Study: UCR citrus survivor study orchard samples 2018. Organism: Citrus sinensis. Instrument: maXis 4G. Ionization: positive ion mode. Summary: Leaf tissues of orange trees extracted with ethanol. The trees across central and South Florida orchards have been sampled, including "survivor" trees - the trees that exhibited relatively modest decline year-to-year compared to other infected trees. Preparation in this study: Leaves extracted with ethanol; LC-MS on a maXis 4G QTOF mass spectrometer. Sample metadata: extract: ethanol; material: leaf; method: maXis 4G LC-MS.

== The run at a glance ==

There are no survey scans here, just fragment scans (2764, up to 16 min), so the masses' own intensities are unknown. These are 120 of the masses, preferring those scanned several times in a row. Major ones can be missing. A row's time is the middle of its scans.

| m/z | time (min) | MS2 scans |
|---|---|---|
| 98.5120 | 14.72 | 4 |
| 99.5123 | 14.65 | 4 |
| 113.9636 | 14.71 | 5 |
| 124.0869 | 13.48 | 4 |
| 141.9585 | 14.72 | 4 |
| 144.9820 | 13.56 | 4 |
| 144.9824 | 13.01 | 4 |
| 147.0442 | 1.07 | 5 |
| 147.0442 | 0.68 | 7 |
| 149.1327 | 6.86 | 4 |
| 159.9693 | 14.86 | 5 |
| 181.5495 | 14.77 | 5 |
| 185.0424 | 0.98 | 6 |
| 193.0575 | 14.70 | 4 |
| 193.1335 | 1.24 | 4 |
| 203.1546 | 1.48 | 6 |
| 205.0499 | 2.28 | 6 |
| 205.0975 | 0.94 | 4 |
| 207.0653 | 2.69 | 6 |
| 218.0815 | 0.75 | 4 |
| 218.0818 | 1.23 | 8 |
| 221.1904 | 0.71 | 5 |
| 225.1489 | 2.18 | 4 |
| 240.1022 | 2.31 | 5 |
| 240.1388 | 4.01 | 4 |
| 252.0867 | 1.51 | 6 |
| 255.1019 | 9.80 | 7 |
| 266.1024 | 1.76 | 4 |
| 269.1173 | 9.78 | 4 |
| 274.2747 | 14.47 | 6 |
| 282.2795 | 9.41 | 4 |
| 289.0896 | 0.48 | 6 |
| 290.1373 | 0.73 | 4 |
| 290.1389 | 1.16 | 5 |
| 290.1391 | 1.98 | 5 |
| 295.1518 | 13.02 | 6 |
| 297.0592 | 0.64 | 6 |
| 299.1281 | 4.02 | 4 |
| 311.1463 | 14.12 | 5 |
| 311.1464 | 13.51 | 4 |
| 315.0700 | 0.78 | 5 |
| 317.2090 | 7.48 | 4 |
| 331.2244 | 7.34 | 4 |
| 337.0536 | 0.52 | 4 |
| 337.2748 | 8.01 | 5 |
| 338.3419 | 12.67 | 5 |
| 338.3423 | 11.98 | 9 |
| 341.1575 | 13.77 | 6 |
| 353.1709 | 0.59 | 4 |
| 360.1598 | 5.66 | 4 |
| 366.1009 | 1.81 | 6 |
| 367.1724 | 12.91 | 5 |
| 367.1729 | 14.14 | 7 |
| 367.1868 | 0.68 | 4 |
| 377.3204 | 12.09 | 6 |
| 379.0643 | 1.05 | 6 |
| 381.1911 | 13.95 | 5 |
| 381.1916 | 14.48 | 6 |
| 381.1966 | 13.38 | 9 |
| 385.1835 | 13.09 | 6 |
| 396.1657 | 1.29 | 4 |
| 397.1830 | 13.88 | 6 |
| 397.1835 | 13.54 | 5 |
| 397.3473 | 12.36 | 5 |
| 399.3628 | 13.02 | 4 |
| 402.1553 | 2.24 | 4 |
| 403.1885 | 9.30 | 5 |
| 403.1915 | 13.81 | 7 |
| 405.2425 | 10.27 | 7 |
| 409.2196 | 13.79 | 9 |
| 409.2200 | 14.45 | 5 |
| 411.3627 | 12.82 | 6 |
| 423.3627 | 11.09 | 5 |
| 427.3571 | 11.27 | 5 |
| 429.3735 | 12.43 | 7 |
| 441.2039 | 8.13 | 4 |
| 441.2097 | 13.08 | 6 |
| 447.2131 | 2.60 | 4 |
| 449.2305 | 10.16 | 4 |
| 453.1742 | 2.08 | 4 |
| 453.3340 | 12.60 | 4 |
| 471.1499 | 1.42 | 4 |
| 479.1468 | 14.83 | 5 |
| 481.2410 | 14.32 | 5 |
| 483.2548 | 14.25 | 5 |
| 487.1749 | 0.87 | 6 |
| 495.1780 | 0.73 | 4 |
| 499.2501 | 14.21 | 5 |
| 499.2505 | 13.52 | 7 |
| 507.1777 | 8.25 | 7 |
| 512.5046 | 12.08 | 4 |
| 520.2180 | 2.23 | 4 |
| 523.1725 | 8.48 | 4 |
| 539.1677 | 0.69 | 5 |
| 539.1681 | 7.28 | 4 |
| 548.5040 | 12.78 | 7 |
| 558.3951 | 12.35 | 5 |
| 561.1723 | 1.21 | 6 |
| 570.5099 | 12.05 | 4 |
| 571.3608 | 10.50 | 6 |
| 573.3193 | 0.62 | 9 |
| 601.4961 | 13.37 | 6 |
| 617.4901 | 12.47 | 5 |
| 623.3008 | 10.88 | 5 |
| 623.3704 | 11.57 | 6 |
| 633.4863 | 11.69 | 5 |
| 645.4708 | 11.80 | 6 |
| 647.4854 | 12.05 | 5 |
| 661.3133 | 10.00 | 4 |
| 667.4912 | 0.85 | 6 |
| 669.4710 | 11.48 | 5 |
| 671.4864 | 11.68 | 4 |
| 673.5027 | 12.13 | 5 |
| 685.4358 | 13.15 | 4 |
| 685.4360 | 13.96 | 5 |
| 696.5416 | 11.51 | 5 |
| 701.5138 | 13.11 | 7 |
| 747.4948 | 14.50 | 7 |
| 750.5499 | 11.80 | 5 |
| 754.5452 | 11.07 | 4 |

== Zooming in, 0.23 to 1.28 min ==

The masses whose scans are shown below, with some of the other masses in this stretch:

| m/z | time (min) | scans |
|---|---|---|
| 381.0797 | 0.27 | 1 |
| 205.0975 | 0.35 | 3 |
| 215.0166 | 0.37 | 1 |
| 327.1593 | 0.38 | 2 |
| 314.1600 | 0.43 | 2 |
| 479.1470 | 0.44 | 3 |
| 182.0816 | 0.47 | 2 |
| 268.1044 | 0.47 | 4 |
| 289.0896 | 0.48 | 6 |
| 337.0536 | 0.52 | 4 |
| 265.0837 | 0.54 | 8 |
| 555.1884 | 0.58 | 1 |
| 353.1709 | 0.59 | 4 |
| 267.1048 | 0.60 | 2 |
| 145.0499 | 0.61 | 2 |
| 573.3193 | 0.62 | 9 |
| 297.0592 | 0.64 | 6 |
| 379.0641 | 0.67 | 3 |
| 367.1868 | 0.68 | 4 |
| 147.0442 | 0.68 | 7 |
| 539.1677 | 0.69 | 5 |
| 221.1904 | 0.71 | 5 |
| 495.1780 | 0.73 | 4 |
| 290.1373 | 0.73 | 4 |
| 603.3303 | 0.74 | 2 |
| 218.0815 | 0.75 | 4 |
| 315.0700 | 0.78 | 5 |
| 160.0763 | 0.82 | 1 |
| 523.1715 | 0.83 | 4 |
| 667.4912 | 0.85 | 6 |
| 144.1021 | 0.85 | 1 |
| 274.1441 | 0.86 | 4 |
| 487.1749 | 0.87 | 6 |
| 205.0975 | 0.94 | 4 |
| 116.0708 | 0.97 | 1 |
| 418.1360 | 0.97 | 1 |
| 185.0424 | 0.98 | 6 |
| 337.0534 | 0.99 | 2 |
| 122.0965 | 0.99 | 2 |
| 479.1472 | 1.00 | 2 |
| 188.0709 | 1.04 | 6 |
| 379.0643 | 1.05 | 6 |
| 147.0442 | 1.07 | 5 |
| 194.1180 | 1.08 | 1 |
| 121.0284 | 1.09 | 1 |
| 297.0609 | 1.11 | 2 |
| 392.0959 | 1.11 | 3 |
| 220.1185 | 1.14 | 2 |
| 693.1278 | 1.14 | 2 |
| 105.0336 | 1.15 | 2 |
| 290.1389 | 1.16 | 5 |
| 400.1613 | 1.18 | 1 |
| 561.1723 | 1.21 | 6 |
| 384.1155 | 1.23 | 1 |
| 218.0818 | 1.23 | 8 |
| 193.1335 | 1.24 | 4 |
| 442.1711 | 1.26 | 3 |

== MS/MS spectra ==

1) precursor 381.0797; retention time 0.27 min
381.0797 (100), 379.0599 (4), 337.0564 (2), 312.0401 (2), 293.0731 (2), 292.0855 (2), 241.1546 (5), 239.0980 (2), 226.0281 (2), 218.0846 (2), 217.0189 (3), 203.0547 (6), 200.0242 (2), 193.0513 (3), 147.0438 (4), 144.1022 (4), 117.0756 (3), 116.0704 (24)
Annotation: Low-mass fragments fit 144.1022 C7H14NO2+, 116.0704 C5H10NO2+. No confident formula. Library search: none.

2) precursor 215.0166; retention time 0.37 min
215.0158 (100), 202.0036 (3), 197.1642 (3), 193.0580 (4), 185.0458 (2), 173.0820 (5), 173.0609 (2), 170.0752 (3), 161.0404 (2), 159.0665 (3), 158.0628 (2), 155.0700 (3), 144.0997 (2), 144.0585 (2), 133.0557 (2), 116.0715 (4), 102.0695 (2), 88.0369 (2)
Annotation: No confident formula. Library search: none.

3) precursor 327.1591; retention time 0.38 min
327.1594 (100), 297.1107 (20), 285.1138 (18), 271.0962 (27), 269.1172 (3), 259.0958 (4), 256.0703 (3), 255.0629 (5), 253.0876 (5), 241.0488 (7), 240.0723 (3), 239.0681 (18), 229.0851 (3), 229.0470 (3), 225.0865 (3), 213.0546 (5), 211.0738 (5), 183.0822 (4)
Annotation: Likely formula C20H22O4 ([M+H]+, ion C20H23O4+). A better scan would help confirm this. Estimated probability 0.93.
Structure candidates for C20H22O4 [M+H]+, most likely first: Dentatin, C=CC(C)(C)c1c2c(c(OC)c3ccc(=O)oc13)C=CC(C)(C)O2 (0.15); C=CC(C)(C)c1c(OC)c2c(c3ccc(=O)oc13)OC(C)(C)C=C2 (0.10); not listed (0.75)
Assigned peaks: 213.0546 C13H9O3+; 229.0851 C14H13O3+ (loss of C6H10O); 241.0488 C14H9O4+ (loss of C6H14); 259.0958 C15H15O4+ (loss of C5H8); 269.1172 C17H17O3+ (loss of C3H6O); 271.0962 C16H15O4+ (loss of C4H8); 297.1107 C18H17O4+ (loss of C2H6); 327.1594 C20H23O4+ precursor

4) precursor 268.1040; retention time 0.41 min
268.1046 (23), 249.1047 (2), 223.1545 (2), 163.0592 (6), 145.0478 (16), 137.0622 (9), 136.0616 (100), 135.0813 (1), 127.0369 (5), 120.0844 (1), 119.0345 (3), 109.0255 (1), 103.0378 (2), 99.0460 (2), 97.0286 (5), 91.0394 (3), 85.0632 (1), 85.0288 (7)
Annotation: Tentatively Adenosine, Nc1ncnc2c1ncn2C1OC(CO)C(O)C1O (C10H13N5O4, [M+H]+). Estimated probability 0.51.
Structure candidates for C10H13N5O4 [M+H]+, most likely first: Adenosine, Nc1ncnc2c1ncn2C1OC(CO)C(O)C1O (0.51); not listed (0.49)
Assigned peaks: 85.0288 C4H5O2+; 97.0286 C5H5O2+; 136.0616 C5H6N5+; 268.1046 C10H14N5O4+ precursor

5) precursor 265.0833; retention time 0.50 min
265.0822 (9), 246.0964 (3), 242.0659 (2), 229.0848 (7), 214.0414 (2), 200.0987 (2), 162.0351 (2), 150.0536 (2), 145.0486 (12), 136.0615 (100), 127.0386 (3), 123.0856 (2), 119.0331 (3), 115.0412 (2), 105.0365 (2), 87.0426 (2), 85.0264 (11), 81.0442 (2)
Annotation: Ion formula probably C15H14NaO3+. Another ion of the same compound would help confirm this. Some main peaks are unassigned, so the spectrum may be mixed.

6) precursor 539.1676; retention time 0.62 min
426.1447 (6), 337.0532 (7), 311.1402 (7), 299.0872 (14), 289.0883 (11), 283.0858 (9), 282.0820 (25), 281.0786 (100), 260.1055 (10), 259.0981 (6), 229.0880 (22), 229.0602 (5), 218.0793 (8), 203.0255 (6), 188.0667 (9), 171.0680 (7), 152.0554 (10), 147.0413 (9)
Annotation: The ion is C30H28NaO8+. Estimated probability 0.98.
Assigned peaks: 147.0413 C7H8NaO2+; 281.0786 C15H14NaO4+; 289.0883 C10H18NaO8+; 311.1402 C21H20NaO+

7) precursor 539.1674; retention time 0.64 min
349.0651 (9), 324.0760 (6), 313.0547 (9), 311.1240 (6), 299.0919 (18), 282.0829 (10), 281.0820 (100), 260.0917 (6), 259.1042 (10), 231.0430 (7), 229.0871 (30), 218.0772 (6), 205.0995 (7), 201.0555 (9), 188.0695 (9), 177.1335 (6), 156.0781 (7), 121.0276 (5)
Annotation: The ion is C30H28NaO8+.

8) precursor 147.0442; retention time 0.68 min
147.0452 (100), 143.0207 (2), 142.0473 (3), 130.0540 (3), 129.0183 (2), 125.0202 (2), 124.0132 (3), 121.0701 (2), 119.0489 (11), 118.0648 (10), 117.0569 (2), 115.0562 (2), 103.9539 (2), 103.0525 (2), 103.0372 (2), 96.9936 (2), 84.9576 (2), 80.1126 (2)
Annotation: The ion is C9H7O2+.

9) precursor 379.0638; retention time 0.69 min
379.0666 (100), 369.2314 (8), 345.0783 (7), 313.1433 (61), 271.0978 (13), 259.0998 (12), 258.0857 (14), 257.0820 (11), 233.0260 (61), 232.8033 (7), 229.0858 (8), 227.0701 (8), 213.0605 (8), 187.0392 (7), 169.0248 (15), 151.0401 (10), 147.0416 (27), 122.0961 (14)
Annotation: Low-mass fragments fit 122.0961 C8H12N+. No confident formula. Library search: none.

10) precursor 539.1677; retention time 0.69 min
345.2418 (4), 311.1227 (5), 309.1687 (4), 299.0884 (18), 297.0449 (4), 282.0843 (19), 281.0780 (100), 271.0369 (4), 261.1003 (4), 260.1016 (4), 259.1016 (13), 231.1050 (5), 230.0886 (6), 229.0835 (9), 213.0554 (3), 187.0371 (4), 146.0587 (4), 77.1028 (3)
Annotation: The ion is C30H28NaO8+. Estimated probability 0.99.
Assigned peaks: 187.0371 C9H8NaO3+; 229.0835 C12H14NaO3+; 281.0780 C15H14NaO4+; 299.0884 C15H16NaO5+

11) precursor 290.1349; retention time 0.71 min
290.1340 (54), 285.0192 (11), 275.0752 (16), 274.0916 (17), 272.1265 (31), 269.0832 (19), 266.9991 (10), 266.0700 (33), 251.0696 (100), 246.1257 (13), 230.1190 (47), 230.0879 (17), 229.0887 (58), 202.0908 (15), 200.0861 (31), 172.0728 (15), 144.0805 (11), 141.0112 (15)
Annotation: No confident formula. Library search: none.

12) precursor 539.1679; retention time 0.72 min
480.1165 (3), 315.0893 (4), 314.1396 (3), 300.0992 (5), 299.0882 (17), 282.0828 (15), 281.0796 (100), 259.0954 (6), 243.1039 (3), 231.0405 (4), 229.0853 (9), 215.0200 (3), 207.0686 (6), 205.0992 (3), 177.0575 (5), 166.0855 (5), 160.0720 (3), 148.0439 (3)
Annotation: The ion is C30H28NaO8+. Estimated probability 0.99.
Assigned peaks: 229.0853 C14H13O3+; 259.0954 C15H15O4+; 299.0882 C15H16NaO5+

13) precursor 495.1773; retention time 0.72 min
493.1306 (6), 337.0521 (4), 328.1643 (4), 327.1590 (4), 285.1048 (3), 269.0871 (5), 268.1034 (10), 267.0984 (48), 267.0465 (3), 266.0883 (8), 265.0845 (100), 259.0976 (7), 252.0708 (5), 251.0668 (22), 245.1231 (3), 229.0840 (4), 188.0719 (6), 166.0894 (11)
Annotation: Ion formula probably C29H28NaO6+. Estimated probability 0.53.
Assigned peaks: 251.0668 C14H12NaO3+; 267.0984 C15H16NaO3+

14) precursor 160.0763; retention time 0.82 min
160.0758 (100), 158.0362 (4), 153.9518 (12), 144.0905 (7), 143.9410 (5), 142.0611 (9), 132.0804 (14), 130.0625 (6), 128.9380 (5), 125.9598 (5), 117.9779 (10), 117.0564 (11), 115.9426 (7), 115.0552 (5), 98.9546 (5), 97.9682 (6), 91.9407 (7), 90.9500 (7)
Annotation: The ion is C10H10NO+.

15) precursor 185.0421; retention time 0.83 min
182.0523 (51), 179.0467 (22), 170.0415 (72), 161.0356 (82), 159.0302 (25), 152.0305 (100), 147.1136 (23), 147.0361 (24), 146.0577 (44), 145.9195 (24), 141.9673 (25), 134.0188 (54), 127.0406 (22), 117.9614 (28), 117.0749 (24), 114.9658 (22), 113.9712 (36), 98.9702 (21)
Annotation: No confident formula. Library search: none.

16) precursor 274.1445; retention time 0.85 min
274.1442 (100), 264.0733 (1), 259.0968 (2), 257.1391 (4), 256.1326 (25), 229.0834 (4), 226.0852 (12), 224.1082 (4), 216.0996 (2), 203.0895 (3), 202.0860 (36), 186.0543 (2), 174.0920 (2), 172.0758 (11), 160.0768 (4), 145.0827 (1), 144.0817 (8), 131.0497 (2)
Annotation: Likely formula C16H19NO3 ([M+H]+, ion C16H20NO3+). Estimated probability 0.90.
Structure candidates, most likely first: COc1c(CC2OC2(C)C)c(=O)n(C)c2ccccc12 as [M+H]+ (0.14); Edulinine, COc1c(CC(O)C(C)(C)O)c(=O)n(C)c2ccccc12 as [M+H-H2O]+ (0.11); Orijanone, COc1c(CC(=O)C(C)C)c(=O)n(C)c2ccccc12 as [M+H]+ (0.11); COc1c2c(nc3c(C)cccc13)OC(C(C)(C)O)C2 as [M+H]+ (in silico) (0.06); not listed (0.58)
Assigned peaks: 131.0497 C9H7O+; 172.0758 C11H10NO+; 174.0920 C11H12NO+; 186.0543 C11H8NO2+ (loss of C5H12O); 202.0860 C12H12NO2+ (loss of C4H8O); 226.0852 C14H12NO2+; 256.1326 C16H18NO2+ (loss of H2O); 274.1442 C16H20NO3+ precursor

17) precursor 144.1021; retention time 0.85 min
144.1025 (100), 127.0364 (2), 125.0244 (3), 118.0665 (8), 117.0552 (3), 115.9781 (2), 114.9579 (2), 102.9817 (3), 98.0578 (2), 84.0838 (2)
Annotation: Ion formula probably C7H14NO2+.

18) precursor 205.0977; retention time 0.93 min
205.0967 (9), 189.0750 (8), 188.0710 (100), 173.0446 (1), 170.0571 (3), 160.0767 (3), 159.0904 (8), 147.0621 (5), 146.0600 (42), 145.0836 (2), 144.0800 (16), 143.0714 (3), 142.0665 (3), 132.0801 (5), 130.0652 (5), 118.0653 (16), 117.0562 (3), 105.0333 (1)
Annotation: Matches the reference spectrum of Tryptophan. Formula C11H12N2O2, ion [M+H]+, structure C(c1c[nH]c2ccccc12)C(N)C(=O)O. The isomer O=C(O)CNCc1c[nH]c2ccccc12 fits about as well.
Assigned peaks: 118.0653 C8H8N+ (loss of C3H5NO2); 130.0652 C9H8N+ (loss of C2H5NO2); 132.0801 C9H10N+ (loss of C2H3NO2); 144.0800 C10H10N+ (loss of CH3NO2); 146.0600 C9H8NO+ (loss of C2H5NO); 188.0710 C11H10NO2+ (loss of NH3); 205.0967 C11H13N2O2+ precursor

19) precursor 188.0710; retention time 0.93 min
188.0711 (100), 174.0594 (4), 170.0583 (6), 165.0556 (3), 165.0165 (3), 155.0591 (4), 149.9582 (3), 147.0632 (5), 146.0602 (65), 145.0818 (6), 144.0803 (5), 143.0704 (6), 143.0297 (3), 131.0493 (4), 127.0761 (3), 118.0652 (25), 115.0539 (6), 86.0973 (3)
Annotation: The ion is C11H10NO2+. Estimated probability 1.00.
Assigned peaks: 115.0539 C9H7+ (loss of C2H3NO2); 118.0652 C8H8N+ (loss of C3H2O2); 131.0493 C9H7O+ (loss of C2H3NO); 144.0803 C10H10N+ (loss of CO2); 146.0602 C9H8NO+ (loss of C2H2O); 188.0711 C11H10NO2+ precursor

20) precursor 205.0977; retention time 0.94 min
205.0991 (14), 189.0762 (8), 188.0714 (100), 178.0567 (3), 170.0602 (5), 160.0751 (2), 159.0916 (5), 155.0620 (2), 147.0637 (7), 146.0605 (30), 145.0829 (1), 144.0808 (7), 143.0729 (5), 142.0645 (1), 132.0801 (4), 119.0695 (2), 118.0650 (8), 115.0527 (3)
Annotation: Level 2: Tryptophan | C11H12N2O2 | [M+H]+ | c12ccccc1[nH]cc2CC(N)C(=O)O Could also be O=C(O)CNCc1c[nH]c2ccccc12.
Assigned peaks: 118.0650 C8H8N+ (loss of C3H5NO2); 132.0801 C9H10N+ (loss of C2H3NO2); 142.0645 C10H8N+ (loss of CH5NO2); 144.0808 C10H10N+ (loss of CH3NO2); 146.0605 C9H8NO+ (loss of C2H5NO); 159.0916 C10H11N2+ (loss of CH2O2); 160.0751 C10H10NO+ (loss of CH3NO); 170.0602 C11H8NO+ (loss of H2O + NH3); 188.0714 C11H10NO2+ (loss of NH3); 205.0991 C11H13N2O2+ precursor

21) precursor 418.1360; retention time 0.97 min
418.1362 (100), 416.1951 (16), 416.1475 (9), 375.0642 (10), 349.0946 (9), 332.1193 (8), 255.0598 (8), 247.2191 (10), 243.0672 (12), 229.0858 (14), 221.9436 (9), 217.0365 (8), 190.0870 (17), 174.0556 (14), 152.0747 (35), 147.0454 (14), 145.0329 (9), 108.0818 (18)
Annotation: Ion formula probably C17H24NO11+. A better scan would help confirm this.

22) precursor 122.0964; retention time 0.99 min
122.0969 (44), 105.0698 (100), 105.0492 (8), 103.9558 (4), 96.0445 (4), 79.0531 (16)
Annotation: The ion is C8H12N+. Estimated probability 1.00.
Assigned peaks: 105.0698 C8H9+ (loss of NH3); 122.0969 C8H12N+ precursor

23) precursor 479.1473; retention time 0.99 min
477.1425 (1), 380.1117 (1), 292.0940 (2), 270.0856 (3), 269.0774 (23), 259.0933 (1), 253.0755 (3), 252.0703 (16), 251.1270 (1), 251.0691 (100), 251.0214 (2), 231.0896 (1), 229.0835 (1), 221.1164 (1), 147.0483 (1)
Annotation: The ion is C28H24NaO6+. Estimated probability 0.99. Class: Coumarins and derivatives.
Assigned peaks: 251.0691 C16H11O3+; 269.0774 C14H14NaO4+

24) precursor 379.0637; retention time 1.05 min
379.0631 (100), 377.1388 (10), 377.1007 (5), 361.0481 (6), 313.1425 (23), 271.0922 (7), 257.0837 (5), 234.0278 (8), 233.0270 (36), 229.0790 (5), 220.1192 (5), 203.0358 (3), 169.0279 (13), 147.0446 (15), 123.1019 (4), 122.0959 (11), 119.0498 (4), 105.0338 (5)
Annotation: Ion formula probably C15H16NaO10+.

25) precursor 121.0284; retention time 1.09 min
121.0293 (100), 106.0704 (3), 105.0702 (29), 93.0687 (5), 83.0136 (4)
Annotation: Ion formula probably C7H5O2+. A better scan would help confirm this.

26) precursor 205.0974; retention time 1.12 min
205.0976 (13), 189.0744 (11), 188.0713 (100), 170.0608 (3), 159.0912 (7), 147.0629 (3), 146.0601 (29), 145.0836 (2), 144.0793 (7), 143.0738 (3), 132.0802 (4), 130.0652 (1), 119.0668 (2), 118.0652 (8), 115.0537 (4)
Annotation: [M+H]+ of Tryptophan (C11H12N2O2); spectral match. NC(Cc1c[nH]c2ccccc12)C(=O)O Alternative with the same formula: O=C(O)CNCc1c[nH]c2ccccc12.
Assigned peaks: 118.0652 C8H8N+ (loss of C3H5NO2); 130.0652 C9H8N+ (loss of C2H5NO2); 132.0802 C9H10N+ (loss of C2H3NO2); 146.0601 C9H8NO+ (loss of C2H5NO); 159.0912 C10H11N2+ (loss of CH2O2); 170.0608 C11H8NO+ (loss of H2O + NH3); 188.0713 C11H10NO2+ (loss of NH3); 205.0976 C11H13N2O2+ precursor

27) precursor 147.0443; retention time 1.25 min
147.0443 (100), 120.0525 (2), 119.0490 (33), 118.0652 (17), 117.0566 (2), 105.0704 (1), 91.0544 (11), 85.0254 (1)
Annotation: The ion is C9H7O2+. Estimated probability 1.00.
Assigned peaks: 91.0544 C7H7+ (loss of C2O2); 119.0490 C8H7O+ (loss of CO); 147.0443 C9H7O2+ precursor

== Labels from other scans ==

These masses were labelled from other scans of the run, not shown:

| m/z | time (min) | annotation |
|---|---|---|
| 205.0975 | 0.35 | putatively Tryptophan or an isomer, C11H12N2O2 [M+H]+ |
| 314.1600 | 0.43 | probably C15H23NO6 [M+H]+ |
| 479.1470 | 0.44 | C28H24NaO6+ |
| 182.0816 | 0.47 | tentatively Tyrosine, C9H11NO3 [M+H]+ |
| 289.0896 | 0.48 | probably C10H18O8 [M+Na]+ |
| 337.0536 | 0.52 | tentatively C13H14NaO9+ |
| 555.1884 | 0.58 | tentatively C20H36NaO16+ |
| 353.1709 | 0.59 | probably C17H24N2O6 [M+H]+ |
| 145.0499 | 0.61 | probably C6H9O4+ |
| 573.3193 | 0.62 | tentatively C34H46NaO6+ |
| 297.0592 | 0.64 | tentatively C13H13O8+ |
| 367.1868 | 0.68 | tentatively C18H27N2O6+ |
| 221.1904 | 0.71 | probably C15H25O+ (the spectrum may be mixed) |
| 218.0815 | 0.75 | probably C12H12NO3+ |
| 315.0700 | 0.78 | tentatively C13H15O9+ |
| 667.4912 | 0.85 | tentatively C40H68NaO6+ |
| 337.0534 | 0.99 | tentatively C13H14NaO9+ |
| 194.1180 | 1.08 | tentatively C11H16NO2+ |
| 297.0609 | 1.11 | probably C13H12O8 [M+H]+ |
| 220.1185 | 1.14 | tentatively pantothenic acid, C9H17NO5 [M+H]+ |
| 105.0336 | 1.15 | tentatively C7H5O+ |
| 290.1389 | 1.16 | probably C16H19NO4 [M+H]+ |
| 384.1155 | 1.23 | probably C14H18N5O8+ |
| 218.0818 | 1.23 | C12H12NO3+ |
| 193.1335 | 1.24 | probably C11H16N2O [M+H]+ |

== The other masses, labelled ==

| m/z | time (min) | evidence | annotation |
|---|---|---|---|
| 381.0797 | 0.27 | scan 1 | unassigned |
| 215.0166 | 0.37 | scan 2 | unassigned |
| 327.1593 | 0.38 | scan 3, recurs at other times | probably C20H22O4 [M+H]+ (perhaps background, or a peak's tail) |
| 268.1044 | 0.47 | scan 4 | tentatively Adenosine, C10H13N5O4 [M+H]+ |
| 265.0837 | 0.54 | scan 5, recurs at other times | tentatively C15H14NaO3+ (the spectrum may be mixed) (perhaps background, or a peak's tail) |
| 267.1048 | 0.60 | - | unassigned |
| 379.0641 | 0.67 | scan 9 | unassigned |
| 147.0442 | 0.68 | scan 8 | probably C9H7O2+ |
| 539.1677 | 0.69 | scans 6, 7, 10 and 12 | C30H28NaO8+ |
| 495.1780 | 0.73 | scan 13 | tentatively C29H28NaO6+ |
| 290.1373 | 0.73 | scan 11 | unassigned |
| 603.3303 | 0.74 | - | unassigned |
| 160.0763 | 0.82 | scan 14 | probably C10H10NO+ |
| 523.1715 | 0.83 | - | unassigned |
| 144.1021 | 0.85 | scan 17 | tentatively C7H14NO2+ |
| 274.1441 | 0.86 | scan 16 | probably C16H19NO3 [M+H]+ |
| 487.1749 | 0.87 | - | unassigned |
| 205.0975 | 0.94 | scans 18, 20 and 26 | putatively Tryptophan or an isomer, C11H12N2O2 [M+H]+ |
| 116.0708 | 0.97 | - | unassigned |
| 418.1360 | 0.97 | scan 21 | tentatively C17H24NO11+ |
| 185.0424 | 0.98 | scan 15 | unassigned |
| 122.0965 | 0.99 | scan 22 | C8H12N+ |
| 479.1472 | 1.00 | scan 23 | C28H24NaO6+ |
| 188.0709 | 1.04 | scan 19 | C11H10NO2+ |
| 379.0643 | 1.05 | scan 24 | tentatively C15H16NaO10+ |
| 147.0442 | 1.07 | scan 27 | C9H7O2+ |
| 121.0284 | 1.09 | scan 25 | tentatively C7H5O2+ |
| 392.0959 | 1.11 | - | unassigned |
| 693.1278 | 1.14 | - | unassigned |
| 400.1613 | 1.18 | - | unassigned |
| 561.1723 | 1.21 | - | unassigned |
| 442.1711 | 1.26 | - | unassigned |